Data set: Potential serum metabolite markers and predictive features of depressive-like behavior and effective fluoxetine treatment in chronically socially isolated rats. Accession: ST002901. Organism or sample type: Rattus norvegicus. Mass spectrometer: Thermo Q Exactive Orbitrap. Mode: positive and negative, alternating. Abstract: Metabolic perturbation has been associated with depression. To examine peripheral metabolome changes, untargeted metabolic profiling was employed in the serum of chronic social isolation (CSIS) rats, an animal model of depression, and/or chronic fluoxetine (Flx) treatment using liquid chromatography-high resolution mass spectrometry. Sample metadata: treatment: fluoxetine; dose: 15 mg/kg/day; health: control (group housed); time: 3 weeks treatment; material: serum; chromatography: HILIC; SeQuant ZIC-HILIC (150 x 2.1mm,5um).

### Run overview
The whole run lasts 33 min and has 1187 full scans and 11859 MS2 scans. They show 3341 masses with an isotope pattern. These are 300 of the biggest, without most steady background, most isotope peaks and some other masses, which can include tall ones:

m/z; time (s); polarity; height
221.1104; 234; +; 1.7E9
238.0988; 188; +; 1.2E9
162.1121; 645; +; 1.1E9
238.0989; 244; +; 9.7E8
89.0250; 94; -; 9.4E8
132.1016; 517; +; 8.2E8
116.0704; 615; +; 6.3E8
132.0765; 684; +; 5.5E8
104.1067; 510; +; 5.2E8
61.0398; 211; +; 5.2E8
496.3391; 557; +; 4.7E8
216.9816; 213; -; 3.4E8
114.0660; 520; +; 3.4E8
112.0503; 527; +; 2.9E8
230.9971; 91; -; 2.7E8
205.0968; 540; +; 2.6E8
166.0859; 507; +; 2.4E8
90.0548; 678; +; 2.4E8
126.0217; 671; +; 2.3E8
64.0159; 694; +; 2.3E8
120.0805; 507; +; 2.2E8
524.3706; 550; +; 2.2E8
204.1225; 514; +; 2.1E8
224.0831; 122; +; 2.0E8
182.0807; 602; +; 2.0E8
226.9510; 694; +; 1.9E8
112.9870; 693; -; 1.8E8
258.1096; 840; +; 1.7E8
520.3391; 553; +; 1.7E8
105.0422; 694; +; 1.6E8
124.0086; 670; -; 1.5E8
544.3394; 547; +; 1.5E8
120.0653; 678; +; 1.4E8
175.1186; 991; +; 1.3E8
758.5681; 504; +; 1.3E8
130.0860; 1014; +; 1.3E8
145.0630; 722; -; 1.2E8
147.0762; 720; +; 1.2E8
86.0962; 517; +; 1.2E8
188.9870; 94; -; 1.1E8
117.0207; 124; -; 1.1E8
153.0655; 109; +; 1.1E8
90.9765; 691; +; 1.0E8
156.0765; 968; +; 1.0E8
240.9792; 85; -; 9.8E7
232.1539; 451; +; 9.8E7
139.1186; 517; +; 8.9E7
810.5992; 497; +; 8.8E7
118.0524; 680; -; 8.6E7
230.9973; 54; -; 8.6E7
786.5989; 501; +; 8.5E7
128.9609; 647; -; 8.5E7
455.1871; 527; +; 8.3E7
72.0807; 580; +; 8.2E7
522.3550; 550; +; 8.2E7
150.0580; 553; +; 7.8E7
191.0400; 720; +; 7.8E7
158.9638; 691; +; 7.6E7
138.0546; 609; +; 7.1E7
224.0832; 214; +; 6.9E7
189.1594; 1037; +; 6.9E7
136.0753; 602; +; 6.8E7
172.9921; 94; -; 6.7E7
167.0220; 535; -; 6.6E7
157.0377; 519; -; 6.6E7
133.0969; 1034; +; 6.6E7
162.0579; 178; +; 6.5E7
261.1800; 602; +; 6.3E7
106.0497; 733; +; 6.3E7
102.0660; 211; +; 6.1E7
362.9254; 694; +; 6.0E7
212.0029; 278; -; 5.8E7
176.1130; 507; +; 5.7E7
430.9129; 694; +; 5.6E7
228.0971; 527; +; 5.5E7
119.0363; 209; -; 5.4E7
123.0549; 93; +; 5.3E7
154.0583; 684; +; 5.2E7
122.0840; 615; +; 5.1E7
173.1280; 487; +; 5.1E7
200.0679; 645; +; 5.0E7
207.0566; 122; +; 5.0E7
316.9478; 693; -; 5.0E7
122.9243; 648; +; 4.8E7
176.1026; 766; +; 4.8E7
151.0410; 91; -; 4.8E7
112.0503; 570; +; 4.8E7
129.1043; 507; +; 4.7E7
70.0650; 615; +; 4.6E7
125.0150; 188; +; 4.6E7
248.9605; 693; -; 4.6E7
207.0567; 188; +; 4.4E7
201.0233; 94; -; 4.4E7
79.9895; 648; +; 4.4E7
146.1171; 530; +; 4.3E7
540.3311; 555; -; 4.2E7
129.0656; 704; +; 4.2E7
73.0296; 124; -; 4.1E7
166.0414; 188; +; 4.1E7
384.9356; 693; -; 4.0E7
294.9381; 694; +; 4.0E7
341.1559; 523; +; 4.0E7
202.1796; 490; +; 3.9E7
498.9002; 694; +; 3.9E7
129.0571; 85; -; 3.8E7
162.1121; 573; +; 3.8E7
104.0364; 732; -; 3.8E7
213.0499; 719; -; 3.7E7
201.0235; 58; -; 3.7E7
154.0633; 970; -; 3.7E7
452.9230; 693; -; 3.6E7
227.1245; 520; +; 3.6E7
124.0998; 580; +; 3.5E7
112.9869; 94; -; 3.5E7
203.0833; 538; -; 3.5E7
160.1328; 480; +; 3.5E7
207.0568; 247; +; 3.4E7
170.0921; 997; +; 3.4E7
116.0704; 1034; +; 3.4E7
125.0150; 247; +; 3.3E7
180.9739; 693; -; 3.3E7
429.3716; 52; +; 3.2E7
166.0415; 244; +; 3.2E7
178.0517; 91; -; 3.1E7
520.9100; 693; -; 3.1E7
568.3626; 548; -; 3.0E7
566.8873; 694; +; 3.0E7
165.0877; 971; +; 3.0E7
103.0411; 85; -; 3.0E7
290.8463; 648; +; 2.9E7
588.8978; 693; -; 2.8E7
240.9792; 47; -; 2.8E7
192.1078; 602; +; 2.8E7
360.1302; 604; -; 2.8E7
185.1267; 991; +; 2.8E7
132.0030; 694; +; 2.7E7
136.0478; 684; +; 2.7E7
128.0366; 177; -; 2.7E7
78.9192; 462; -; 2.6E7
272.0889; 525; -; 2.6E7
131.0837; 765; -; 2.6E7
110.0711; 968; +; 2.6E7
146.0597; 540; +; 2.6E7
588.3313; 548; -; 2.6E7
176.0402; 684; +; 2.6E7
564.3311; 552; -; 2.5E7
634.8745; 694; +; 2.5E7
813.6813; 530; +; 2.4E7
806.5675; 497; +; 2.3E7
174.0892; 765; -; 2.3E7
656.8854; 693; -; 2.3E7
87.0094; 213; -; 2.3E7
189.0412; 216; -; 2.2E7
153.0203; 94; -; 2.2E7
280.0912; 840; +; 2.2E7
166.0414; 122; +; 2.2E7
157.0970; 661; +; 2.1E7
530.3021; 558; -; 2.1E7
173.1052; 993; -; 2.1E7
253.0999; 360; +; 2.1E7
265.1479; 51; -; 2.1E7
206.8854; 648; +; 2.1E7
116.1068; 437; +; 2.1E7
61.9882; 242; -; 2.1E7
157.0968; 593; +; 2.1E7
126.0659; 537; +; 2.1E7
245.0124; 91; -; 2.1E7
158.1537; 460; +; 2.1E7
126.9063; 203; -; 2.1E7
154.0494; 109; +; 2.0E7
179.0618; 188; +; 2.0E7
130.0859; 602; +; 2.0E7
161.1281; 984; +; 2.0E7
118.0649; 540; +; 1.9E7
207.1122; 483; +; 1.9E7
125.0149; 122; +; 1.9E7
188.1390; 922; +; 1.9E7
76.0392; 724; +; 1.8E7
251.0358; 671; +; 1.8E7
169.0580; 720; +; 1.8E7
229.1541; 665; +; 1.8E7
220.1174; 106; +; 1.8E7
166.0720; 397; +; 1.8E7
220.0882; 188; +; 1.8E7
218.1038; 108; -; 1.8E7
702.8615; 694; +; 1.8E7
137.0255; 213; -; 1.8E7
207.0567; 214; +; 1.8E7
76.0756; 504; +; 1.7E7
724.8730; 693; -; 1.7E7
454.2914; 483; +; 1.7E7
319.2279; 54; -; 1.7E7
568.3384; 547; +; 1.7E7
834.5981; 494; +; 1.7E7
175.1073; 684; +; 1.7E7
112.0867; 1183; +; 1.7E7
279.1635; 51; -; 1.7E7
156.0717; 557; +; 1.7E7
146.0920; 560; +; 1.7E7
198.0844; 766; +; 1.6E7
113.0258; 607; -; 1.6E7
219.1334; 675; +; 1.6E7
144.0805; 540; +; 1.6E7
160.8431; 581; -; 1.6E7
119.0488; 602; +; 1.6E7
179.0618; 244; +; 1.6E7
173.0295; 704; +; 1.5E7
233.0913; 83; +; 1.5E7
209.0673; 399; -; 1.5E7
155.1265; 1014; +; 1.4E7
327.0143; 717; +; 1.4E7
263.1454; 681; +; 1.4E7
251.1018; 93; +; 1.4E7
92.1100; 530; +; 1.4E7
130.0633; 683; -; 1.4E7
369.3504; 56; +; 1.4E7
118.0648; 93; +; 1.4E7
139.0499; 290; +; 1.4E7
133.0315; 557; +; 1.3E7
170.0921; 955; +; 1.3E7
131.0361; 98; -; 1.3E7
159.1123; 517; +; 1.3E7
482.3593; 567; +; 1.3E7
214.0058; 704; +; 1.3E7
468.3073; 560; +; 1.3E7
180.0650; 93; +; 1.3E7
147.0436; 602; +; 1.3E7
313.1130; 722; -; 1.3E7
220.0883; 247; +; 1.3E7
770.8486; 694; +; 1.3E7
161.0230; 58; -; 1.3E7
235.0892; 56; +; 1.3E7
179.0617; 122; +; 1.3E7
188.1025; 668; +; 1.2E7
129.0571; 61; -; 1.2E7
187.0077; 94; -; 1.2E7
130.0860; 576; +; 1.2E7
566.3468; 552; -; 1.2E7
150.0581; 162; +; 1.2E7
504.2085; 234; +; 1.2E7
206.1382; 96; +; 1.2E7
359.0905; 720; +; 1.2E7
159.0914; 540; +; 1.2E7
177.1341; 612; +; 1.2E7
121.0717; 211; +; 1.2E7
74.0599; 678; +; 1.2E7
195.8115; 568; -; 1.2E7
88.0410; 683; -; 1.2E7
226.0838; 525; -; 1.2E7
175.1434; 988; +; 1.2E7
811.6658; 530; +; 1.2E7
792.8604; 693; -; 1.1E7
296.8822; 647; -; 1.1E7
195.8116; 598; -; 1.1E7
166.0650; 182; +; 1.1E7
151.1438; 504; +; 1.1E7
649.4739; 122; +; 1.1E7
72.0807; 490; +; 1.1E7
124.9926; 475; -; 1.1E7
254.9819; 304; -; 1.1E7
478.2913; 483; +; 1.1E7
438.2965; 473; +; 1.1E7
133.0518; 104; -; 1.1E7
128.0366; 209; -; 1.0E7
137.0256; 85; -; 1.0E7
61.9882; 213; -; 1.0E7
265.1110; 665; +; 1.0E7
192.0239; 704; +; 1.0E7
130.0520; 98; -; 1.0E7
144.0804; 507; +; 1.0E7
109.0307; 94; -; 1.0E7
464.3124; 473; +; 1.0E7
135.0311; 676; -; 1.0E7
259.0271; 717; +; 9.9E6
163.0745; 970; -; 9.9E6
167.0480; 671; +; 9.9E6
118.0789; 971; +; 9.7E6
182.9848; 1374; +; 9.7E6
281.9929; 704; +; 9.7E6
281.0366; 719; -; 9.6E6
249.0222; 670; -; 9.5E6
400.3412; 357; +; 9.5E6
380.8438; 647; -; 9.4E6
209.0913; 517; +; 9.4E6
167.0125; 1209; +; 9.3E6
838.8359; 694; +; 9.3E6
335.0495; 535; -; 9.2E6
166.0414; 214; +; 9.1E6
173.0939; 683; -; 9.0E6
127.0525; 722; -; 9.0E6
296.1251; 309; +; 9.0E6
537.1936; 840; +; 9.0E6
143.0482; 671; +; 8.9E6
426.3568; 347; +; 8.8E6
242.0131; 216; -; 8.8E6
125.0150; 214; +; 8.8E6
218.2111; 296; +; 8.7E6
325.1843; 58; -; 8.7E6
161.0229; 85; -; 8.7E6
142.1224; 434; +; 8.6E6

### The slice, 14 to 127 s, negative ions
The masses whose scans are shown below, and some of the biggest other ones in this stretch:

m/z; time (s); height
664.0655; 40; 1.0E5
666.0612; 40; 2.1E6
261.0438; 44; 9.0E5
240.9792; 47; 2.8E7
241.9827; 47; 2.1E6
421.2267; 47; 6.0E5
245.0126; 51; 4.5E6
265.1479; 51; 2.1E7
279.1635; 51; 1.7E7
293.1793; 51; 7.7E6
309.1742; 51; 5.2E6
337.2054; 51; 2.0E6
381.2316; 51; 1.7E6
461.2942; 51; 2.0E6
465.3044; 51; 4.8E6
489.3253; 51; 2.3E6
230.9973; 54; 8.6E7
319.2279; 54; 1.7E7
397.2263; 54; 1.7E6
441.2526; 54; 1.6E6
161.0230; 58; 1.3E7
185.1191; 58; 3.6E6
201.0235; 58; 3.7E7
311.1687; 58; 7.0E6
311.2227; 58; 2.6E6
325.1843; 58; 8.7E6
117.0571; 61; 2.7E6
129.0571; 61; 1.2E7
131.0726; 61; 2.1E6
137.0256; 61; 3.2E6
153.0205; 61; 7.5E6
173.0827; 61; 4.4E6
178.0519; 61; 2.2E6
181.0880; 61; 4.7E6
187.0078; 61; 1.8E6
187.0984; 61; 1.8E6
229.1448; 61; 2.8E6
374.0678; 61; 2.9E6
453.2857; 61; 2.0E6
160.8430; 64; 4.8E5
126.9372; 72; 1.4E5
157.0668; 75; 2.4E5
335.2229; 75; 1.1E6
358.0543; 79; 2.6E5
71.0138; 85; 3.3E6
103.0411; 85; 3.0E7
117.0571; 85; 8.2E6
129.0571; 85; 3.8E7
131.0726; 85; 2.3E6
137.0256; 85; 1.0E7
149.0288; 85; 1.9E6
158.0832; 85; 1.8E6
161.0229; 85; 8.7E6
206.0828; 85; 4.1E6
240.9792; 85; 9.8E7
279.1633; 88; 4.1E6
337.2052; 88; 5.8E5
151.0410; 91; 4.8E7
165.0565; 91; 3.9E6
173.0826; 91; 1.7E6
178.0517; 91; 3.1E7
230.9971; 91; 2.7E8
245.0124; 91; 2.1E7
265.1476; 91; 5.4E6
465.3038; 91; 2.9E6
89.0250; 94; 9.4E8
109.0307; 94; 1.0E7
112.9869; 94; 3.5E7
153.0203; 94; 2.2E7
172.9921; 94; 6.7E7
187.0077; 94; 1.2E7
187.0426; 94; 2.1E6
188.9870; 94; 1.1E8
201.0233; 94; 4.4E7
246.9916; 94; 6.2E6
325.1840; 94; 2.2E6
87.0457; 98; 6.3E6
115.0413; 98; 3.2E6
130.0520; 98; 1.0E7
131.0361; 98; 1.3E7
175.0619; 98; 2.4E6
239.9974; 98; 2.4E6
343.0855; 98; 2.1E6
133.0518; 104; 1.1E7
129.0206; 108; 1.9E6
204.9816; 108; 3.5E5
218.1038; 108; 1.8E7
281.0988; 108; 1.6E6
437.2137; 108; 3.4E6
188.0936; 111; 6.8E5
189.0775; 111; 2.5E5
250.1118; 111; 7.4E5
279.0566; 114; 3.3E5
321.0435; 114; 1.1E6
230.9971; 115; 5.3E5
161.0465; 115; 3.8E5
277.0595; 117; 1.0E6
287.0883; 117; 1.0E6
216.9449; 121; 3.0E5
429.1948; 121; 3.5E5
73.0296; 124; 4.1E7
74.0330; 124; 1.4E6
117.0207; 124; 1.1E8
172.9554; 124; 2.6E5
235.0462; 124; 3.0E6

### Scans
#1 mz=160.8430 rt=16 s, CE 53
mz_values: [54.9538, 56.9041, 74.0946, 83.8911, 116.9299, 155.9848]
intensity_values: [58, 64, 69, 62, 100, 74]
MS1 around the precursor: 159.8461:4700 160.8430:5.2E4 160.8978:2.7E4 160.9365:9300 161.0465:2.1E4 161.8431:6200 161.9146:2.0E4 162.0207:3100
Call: Reads as inorganic or metal-containing ion. The spectrum may be mixed.

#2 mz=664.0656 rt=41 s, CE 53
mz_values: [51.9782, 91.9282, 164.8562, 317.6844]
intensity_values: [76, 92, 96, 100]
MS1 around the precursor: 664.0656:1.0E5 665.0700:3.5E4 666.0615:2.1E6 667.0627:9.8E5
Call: Reads as inorganic or metal-containing ion.

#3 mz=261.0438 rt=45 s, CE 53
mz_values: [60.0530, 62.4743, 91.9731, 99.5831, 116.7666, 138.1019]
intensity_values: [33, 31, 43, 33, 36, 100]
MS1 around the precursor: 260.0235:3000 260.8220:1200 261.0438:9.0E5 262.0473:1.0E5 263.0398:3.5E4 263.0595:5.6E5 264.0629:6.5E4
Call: Tentative composition C10H13O6S-. This scan alone may not settle the call. Some main peaks are unassigned, so the spectrum may be mixed.

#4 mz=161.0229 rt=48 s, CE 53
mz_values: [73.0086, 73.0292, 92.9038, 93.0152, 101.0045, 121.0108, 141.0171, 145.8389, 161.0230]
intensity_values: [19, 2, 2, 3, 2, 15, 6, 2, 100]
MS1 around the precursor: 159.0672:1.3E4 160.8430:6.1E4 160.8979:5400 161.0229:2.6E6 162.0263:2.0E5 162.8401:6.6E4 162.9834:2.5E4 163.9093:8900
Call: Mass differences fit HF to 141.0171.

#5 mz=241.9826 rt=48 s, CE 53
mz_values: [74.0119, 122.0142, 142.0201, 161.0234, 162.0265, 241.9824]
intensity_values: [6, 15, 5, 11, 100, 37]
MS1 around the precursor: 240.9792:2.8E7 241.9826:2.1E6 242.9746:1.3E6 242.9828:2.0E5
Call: Tentative composition C7H4F3O4S-. What was isolated is the M+1 isotope of that ion.

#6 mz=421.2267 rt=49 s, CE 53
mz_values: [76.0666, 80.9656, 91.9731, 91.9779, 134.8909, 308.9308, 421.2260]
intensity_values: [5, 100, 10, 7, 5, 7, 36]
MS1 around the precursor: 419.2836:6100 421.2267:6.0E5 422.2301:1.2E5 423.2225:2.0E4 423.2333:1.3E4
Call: C20H37O7S-; most likely C20H38O7S as [M-H]-. No structure assigned. Class: Fatty Acyls. This scan alone may not settle the call.
Possible structures for C20H38O7S [M-H]- (probability):
  Docusate, CCCCC(CC)COC(=O)CC(C(=O)OCC(CC)CCCC)S(=O)(=O)O, p=39%
  1,4-dioctoxy-1,4-dioxobutane-2-sulfonic acid, CCCCCCCCOC(=O)CC(C(=O)OCCCCCCCC)S(=O)(=O)O, p=12%
  1,4-di(octan-2-yloxy)-1,4-dioxobutane-2-sulfonic acid, CCCCCCC(C)OC(=O)CC(C(=O)OC(C)CCCCCC)S(=O)(=O)O, p=3%
  none of these, p=46%
Peaks:
  m/z 421.2260 C20H37O7S- (precursor)
  m/z 80.9656 HO3S-

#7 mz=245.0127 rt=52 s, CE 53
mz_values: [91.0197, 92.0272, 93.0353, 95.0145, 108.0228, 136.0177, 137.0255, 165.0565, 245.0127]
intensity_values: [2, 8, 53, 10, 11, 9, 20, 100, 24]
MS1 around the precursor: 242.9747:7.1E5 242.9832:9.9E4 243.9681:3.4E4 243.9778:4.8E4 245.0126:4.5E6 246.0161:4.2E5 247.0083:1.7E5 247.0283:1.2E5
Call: [M-H]- of C9H10O6S; a weak lead is ethyl 4-hydroxybenzoate sulfate, CCOC(=O)c1ccc(OS(=O)(=O)O)cc1 or something close to it. Class: Benzene and substituted derivatives.
Possible structures for C9H10O6S [M-H]- (probability):
  ethyl 4-hydroxybenzoate sulfate, CCOC(=O)c1ccc(OS(=O)(=O)O)cc1, p=44%
  none of these, p=56%
Peaks:
  m/z 245.0127 C9H9O6S- (precursor)
  m/z 165.0565 C9H9O3- (SO3 lost)
  m/z 137.0255 C7H5O3- (C2H4O3S lost)
  m/z 108.0228 C6H4O2-•
  m/z 95.0145 C5H3O2- (C4H6O4S lost)
  m/z 93.0353 C6H5O- (C3H4O5S lost)

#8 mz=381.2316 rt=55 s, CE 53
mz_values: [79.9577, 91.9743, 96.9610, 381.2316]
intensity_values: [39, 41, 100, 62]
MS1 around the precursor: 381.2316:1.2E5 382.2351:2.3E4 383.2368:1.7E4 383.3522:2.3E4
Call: Composition C18H37O6S-; not identified further. Class: Organic sulfuric acids and derivatives. This scan alone may not settle the call.
Peaks:
  m/z 381.2316 C18H37O6S- (precursor)
  m/z 96.9610 HO4S-

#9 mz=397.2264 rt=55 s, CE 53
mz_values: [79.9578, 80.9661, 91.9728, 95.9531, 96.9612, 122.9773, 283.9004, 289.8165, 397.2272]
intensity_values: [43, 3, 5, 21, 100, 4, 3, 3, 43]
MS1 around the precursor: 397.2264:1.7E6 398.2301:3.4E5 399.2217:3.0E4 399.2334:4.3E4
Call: [M-H]- of C18H38O7S; a weak lead is 2-[2-(2-dodecoxyethoxy)ethoxy]ethyl hydrogen sulfate, CCCCCCCCCCCCOCCOCCOCCOS(=O)(=O)O or something close to it. Class: Organic sulfuric acids and derivatives.
Peaks:
  m/z 397.2272 C18H37O7S- (precursor)
  m/z 96.9612 HO4S-

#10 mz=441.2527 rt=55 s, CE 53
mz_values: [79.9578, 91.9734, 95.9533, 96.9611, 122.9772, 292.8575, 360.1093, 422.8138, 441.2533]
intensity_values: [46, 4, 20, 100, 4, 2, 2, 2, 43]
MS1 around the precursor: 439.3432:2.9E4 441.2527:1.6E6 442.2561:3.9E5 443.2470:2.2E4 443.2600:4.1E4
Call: [M-H]- of C20H42O8S; a weak lead is CCCCCCCCCCCCOCCOCCOCCOCCOS(=O)(=O)O or something close to it. Class: Organic sulfuric acids and derivatives.
Peaks:
  m/z 441.2533 C20H41O8S- (precursor)
  m/z 96.9611 HO4S-

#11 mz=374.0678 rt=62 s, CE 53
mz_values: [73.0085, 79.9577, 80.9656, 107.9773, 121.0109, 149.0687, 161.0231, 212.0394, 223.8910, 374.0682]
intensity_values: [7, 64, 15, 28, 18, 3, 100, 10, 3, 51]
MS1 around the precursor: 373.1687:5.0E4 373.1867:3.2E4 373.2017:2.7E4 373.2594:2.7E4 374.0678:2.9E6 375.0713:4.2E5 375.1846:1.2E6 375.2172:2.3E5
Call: No confident match or formula.

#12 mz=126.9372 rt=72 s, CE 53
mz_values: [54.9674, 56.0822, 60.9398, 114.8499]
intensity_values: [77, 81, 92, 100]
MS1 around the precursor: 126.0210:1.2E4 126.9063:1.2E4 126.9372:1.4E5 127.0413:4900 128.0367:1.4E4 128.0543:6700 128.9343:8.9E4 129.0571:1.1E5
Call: Reads as inorganic or metal-containing ion.

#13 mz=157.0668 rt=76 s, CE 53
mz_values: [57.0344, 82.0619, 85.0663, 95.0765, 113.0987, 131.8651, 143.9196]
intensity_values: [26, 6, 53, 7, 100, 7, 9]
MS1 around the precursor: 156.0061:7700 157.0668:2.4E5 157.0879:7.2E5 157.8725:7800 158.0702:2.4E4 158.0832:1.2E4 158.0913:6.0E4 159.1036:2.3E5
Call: Unassigned. The spectrum may be mixed.

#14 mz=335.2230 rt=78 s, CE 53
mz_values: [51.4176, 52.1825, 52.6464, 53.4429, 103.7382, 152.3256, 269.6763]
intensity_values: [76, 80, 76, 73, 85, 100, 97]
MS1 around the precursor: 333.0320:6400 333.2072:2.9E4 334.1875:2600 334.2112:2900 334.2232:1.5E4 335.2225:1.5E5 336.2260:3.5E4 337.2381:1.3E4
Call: Tentative composition C20H31O4-. This scan alone may not settle the call. Some main peaks are unassigned, so the spectrum may be mixed.

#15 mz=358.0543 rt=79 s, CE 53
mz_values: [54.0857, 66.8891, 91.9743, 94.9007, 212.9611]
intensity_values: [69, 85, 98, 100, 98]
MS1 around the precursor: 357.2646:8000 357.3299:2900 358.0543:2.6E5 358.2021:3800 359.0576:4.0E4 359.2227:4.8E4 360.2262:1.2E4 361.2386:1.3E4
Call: Reads as inorganic or metal-containing ion.

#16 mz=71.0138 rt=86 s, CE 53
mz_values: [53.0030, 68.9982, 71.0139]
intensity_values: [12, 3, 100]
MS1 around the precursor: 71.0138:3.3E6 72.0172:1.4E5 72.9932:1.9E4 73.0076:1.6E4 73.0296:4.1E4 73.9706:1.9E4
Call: C3H3O2-; most likely C3H4O2 as [M-H]-. No structure assigned.
Possible structures for C3H4O2 [M-H]- (probability):
  Acrylic acid, C=CC(=O)O, p=43%
  Malondialdehyde, O=CCC=O, p=11%
  2-Hydroxyprop-2-enal, C=C(O)C=O, p=9%
  cycloprop-2-ene-1,2-diol, OC1=CC1O, p=7%
  3-methylideneoxiran-2-ol, C=C1OC1O, p=5%
  none of these, p=25%
Peaks:
  m/z 71.0139 C3H3O2- (precursor)
  m/z 53.0030 C3HO- (H2O lost)

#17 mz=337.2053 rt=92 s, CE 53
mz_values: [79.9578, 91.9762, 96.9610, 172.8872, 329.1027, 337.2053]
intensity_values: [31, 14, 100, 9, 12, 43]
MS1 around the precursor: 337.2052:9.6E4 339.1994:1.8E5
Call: [M-H]- of C16H34O5S; probably 2-tetradecoxyethyl hydrogen sulfate, CCCCCCCCCCCCCCOCCOS(=O)(=O)O or a near isomer. Class: Organic sulfuric acids and derivatives. This scan alone may not settle the call.
Peaks:
  m/z 337.2053 C16H33O5S- (precursor)
  m/z 96.9610 HO4S-

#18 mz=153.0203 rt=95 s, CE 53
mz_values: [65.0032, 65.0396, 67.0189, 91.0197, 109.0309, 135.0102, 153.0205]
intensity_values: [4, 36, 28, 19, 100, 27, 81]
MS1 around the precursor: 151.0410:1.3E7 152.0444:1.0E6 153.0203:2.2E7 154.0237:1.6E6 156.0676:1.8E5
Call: C7H5O4-; most likely C7H6O4 as [M-H]-. No structure assigned.

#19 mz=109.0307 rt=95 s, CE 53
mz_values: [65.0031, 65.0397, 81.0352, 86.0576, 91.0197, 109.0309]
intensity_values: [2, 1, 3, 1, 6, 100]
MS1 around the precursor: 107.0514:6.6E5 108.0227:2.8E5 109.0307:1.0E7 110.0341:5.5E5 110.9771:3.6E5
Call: Mass differences fit H2O to 91.0197, CO to 81.0352.

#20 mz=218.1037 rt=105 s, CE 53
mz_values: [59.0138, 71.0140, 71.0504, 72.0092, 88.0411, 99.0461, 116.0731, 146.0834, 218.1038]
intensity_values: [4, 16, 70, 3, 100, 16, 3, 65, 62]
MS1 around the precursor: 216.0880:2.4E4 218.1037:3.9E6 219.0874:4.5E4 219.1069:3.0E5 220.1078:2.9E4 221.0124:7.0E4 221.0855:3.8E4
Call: [M-H]-, C9H17NO5, CC(C)(CO)C(O)C(=O)NCCC(=O)O, pantothenic acid [level 2]. (Organic oxygen compounds / Organooxygen compounds).
Peaks:
  m/z 218.1038 C9H16NO5- (precursor)
  m/z 146.0834 C6H12NO3- (piece *NC(=O)C(O)C(C)(C)CO)
  m/z 99.0461 C5H7O2- (C4H9NO3 lost)
  m/z 88.0411 C3H6NO2- (C6H10O3 lost)
  m/z 72.0092 C2H2NO2- (C7H14O3 lost)
  m/z 71.0504 C4H7O- (piece *C(C)(C)CO)
  m/z 71.0140 C3H3O2- (C6H13NO3 lost)
  m/z 59.0138 C2H3O2- acetate or sugar cross-ring ion

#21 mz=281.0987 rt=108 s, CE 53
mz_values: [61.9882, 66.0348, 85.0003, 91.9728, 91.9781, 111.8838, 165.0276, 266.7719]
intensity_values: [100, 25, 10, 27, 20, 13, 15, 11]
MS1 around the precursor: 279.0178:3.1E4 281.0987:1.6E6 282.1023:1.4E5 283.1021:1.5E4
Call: Elutes with scan 20, and the two masses fit one molecule, C9H17NO5, as [M-H]- there and [M+NO3]- here. From this scan alone: Candidate ion formulas, none certain: C9H17N2O8-, score 0.40.

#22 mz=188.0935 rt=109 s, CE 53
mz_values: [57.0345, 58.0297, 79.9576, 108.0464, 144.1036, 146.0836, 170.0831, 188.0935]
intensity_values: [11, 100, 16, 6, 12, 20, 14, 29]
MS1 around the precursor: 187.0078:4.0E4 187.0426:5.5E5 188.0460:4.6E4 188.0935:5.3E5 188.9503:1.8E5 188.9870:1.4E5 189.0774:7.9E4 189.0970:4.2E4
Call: C8H14NO4-; most likely C8H15NO4 as [M-H]-. No structure assigned. Class: Carboxylic acids and derivatives.
Peaks:
  m/z 188.0935 C8H14NO4- (precursor)
  m/z 170.0831 C8H12NO3- (H2O lost)
  m/z 146.0836 C6H12NO3- (C2H2O lost)
  m/z 144.1036 C7H14NO2- (CO2 lost)
  m/z 108.0464 C6H6NO-
  m/z 58.0297 C2H4NO- (C6H10O3 lost)
  m/z 57.0345 C3H5O- (C5H9NO3 lost)

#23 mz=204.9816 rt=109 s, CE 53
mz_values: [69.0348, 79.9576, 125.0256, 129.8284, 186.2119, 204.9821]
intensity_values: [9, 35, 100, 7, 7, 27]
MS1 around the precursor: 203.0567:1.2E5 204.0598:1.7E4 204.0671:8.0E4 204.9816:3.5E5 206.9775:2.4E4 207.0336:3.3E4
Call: C6H5O6S-; most likely C6H6O6S as [M-H]-. No structure assigned. Class: Organic sulfuric acids and derivatives. This scan alone may not settle the call.
Possible structures for C6H6O6S [M-H]- (probability):
  Pyrogallol-2-O-sulfate, O=S(=O)(O)Oc1c(O)cccc1O, p=5%
  4-hydroxycatechol sulfate, O=S(=O)(O)Oc1cc(O)ccc1O, p=5%
  Pyrogallol-1-O-sulphate, O=S(=O)(O)Oc1cccc(O)c1O, p=3%
  (3,4-dihydroxyphenyl) hydrogen sulfate, O=S(=O)(O)Oc1ccc(O)c(O)c1 (in silico), p=3%
  none of these, p=84%
Peaks:
  m/z 204.9821 C6H5O6S- (precursor)
  m/z 125.0256 C6H5O3- (SO3 lost)
  m/z 69.0348 C4H5O- (C2O5S lost)

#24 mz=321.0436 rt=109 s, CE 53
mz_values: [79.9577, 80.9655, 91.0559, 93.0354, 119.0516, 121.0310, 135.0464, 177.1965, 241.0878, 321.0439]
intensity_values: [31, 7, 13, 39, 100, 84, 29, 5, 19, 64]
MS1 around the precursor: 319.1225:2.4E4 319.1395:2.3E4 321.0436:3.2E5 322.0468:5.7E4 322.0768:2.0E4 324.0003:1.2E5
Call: Composition C15H13O6S-; not identified further.

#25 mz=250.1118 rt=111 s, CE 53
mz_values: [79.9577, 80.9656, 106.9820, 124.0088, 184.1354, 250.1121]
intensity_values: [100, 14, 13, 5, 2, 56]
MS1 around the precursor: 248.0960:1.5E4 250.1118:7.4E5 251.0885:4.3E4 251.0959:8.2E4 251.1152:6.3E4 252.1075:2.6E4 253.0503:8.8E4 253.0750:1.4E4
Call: Likely calcium adduct ion: CaC12H20NO2-.

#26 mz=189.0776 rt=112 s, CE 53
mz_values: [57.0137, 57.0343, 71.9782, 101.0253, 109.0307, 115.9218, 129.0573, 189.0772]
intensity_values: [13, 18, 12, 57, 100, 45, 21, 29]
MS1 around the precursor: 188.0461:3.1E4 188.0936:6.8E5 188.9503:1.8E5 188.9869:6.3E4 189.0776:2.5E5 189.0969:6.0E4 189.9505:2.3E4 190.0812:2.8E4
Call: No annotation. The spectrum may be mixed.

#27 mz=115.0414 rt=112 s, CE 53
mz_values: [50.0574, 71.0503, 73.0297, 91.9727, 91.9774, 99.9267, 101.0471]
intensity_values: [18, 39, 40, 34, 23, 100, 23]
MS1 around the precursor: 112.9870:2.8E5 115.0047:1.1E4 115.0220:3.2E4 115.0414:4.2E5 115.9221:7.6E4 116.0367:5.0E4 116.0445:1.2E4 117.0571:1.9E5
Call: No confident match or formula.

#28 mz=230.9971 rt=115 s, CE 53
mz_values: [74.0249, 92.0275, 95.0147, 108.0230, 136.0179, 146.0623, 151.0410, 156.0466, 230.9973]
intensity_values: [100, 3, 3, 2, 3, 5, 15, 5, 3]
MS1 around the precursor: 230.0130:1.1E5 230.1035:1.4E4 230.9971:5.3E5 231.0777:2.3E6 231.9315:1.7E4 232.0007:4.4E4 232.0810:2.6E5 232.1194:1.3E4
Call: Tentative composition C8H7O6S-. Some main peaks are unassigned, so the spectrum may be mixed. The spectrum may be mixed.

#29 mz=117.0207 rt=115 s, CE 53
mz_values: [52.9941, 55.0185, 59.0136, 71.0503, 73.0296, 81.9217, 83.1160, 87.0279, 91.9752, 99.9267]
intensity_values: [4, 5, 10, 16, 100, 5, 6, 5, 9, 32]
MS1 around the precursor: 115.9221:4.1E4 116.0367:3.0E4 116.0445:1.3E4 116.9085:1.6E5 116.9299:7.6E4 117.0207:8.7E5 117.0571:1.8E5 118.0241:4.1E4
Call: Unknown.

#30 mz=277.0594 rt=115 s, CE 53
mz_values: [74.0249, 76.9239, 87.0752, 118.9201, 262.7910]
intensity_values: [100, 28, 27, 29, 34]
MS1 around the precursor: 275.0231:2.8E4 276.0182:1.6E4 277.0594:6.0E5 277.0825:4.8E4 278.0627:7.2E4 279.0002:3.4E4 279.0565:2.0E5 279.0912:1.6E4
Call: Tentative composition C7H17O9S-. This scan alone may not settle the call. Some main peaks are unassigned, so the spectrum may be mixed.

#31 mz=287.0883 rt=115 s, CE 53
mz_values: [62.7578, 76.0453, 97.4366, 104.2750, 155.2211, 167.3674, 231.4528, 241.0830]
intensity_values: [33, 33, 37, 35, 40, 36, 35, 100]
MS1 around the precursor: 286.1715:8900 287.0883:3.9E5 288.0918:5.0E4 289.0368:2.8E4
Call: Tentative composition C11H15N2O7-. This scan alone may not settle the call. Some main peaks are unassigned, so the spectrum may be mixed.

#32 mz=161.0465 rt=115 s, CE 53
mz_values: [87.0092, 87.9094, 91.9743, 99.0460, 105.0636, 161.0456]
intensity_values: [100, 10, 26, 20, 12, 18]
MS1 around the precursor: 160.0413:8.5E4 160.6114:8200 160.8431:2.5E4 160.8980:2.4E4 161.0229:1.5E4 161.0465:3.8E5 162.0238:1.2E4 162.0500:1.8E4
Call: Unknown.

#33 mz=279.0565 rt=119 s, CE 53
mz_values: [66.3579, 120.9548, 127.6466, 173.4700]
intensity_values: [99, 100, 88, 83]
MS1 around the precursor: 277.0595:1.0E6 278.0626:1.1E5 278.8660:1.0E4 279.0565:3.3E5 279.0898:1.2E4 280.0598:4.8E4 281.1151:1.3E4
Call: Tentative composition C7H17O9S-. What was isolated is the M+2 isotope of that ion.

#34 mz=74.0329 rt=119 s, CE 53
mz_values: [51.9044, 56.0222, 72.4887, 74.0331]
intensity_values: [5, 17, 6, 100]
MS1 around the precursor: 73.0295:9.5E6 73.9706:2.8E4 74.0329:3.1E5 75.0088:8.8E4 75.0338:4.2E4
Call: Tentative composition C3H5O2-. What was isolated is the M+1 isotope of that ion.

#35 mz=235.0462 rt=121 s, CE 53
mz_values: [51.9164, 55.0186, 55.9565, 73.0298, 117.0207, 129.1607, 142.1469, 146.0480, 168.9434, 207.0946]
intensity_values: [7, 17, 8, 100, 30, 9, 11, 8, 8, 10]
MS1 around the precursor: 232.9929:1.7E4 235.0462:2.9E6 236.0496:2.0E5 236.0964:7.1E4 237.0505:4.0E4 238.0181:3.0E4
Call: Composition C8H11O8-; not identified further. This scan alone may not settle the call.
Peaks:
  m/z 73.0298 C3H5O2- (C5H6O6 lost)
  m/z 55.0186 C3H3O- (C5H8O7 lost)

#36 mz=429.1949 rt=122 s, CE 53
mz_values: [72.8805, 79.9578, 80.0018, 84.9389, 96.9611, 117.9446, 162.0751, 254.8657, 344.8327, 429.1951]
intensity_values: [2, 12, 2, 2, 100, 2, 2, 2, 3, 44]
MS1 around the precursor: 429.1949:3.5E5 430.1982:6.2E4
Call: C21H33O7S-; most likely C21H34O7S as [M-H]-. No structure assigned. This scan alone may not settle the call.
Possible structures for C21H34O7S [M-H]- (probability):
  ptilosteroid C, C=CC1CC(O)C2C3CCC4C(O)C(O)C(OS(=O)(=O)O)CC4(C)C3CCC12C, p=10%
  Ptilosteroid B, C=CC1C(O)CC2C3CCC4C(O)C(O)C(OS(=O)(=O)O)CC4(C)C3CCC12C, p=10%
  none of these, p=80%
Peaks:
  m/z 429.1951 C21H33O7S- (precursor)
  m/z 96.9611 HO4S-

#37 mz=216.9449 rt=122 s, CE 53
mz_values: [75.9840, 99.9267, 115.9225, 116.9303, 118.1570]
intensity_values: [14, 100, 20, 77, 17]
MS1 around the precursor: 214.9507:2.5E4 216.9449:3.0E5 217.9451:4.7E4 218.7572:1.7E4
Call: Reads as inorganic or metal-containing ion.

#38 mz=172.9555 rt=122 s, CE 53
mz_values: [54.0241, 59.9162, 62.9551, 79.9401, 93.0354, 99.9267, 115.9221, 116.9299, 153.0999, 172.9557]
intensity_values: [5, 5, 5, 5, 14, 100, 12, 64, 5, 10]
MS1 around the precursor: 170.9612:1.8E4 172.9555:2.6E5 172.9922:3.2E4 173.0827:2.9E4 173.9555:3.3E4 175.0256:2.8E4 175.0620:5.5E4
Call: Reads as inorganic or metal-containing ion.

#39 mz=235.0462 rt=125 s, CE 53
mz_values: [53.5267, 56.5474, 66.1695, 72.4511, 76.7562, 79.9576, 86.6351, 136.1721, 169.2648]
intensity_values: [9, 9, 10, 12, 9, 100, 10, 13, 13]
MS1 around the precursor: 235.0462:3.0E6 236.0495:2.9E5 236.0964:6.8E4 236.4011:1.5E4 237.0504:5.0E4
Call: Composition C8H11O8-; not identified further. This scan alone may not settle the call. Some main peaks are unassigned, so the spectrum may be mixed.

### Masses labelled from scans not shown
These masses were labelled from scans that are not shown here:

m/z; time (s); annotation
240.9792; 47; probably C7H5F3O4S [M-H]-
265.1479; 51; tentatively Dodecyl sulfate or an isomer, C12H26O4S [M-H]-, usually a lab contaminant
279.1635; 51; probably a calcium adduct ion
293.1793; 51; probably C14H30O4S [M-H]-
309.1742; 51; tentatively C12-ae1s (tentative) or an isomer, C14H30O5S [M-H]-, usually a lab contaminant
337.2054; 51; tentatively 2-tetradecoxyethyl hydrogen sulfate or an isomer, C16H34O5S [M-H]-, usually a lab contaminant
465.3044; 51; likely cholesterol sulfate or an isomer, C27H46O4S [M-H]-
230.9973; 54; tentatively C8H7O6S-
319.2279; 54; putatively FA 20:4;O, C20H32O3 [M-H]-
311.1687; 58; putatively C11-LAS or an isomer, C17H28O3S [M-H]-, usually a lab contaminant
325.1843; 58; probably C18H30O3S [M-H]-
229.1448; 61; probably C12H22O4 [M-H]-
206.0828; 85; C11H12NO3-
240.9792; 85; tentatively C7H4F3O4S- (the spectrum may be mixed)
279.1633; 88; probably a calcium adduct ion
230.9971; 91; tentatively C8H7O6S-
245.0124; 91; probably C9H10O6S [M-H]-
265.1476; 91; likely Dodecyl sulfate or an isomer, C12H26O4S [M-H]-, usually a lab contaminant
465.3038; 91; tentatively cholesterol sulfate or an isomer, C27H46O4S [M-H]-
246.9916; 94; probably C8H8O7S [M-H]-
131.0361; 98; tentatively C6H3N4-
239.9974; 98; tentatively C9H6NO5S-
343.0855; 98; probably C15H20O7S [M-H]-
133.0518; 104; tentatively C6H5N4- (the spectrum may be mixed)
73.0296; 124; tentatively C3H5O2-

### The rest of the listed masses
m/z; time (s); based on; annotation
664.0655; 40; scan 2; probably an inorganic or metal-containing ion
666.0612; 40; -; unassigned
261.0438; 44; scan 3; tentatively C10H13O6S- (the spectrum may be mixed)
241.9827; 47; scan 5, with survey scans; probably an isotope peak of 240.9792
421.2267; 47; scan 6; probably C20H38O7S [M-H]-
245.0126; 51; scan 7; tentatively ethyl 4-hydroxybenzoate sulfate or an isomer, C9H10O6S [M-H]-
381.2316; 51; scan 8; probably C18H37O6S-
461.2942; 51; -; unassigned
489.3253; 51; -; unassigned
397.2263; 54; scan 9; tentatively 2-[2-(2-dodecoxyethoxy)ethoxy]ethyl hydrogen sulfate or an isomer, C18H38O7S [M-H]-, usually a lab contaminant
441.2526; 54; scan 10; tentatively CCCCCCCCCCCCOCCOCCOCCOCCOS(=O)(=O)O or an isomer, C20H42O8S [M-H]-, usually a lab contaminant
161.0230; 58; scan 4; unassigned
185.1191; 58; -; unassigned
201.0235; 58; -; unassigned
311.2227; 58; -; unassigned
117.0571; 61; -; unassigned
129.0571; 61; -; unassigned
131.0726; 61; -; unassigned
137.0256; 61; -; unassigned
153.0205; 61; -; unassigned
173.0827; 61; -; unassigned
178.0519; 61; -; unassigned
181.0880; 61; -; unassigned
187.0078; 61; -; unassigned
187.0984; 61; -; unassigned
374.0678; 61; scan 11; unassigned
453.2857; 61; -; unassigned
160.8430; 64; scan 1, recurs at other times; probably an inorganic or metal-containing ion (perhaps background, or a peak's tail)
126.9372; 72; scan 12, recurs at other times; probably an inorganic or metal-containing ion (perhaps background, or a peak's tail)
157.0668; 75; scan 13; unassigned
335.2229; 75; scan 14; tentatively C20H31O4- (the spectrum may be mixed)
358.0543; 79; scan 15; probably an inorganic or metal-containing ion
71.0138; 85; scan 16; probably C3H4O2 [M-H]-
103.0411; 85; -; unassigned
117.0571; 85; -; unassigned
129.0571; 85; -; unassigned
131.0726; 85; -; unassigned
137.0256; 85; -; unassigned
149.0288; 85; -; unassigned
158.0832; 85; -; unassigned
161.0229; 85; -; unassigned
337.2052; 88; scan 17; likely 2-tetradecoxyethyl hydrogen sulfate or an isomer, C16H34O5S [M-H]-, usually a lab contaminant
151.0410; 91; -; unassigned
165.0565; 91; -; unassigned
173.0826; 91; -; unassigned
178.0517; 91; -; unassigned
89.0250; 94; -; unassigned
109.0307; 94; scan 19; unassigned
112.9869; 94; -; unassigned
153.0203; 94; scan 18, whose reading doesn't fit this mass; unassigned
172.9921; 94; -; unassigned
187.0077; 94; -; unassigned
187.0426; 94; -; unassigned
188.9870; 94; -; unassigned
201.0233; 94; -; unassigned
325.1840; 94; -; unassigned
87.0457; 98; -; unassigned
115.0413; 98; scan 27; unassigned
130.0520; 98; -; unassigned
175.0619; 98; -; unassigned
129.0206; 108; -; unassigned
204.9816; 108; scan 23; probably C6H6O6S [M-H]-
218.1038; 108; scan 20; putatively pantothenic acid, C9H17NO5 [M-H]-
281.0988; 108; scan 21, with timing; probably [M+NO3]- of the molecule that gives 218.1038 (putatively pantothenic acid)
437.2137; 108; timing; probably [2M-H]- of the molecule that gives 218.1038 (putatively pantothenic acid)
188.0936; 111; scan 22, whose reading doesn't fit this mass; unassigned
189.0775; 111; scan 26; unassigned
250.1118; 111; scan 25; probably a calcium adduct ion
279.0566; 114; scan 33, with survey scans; probably an isotope peak of 277.0595
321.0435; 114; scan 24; probably C15H13O6S-
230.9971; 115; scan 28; tentatively C8H7O6S- (the spectrum may be mixed)
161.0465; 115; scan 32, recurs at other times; unassigned (perhaps background, or a peak's tail)
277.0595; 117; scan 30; tentatively C7H17O9S- (the spectrum may be mixed)
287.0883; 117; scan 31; tentatively C11H15N2O7- (the spectrum may be mixed)
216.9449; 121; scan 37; probably an inorganic or metal-containing ion
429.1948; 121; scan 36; probably C21H34O7S [M-H]-
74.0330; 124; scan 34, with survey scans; probably an isotope peak of 73.0296
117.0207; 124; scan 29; unassigned
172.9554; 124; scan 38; probably an inorganic or metal-containing ion
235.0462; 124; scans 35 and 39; probably C8H11O8-

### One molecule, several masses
- At 108 s, 3 masses probably come from one molecule, putatively pantothenic acid (C9H17NO5): 218.1038 [M-H]-, 281.0988 [M+NO3]- and 437.2137 [2M-H]-.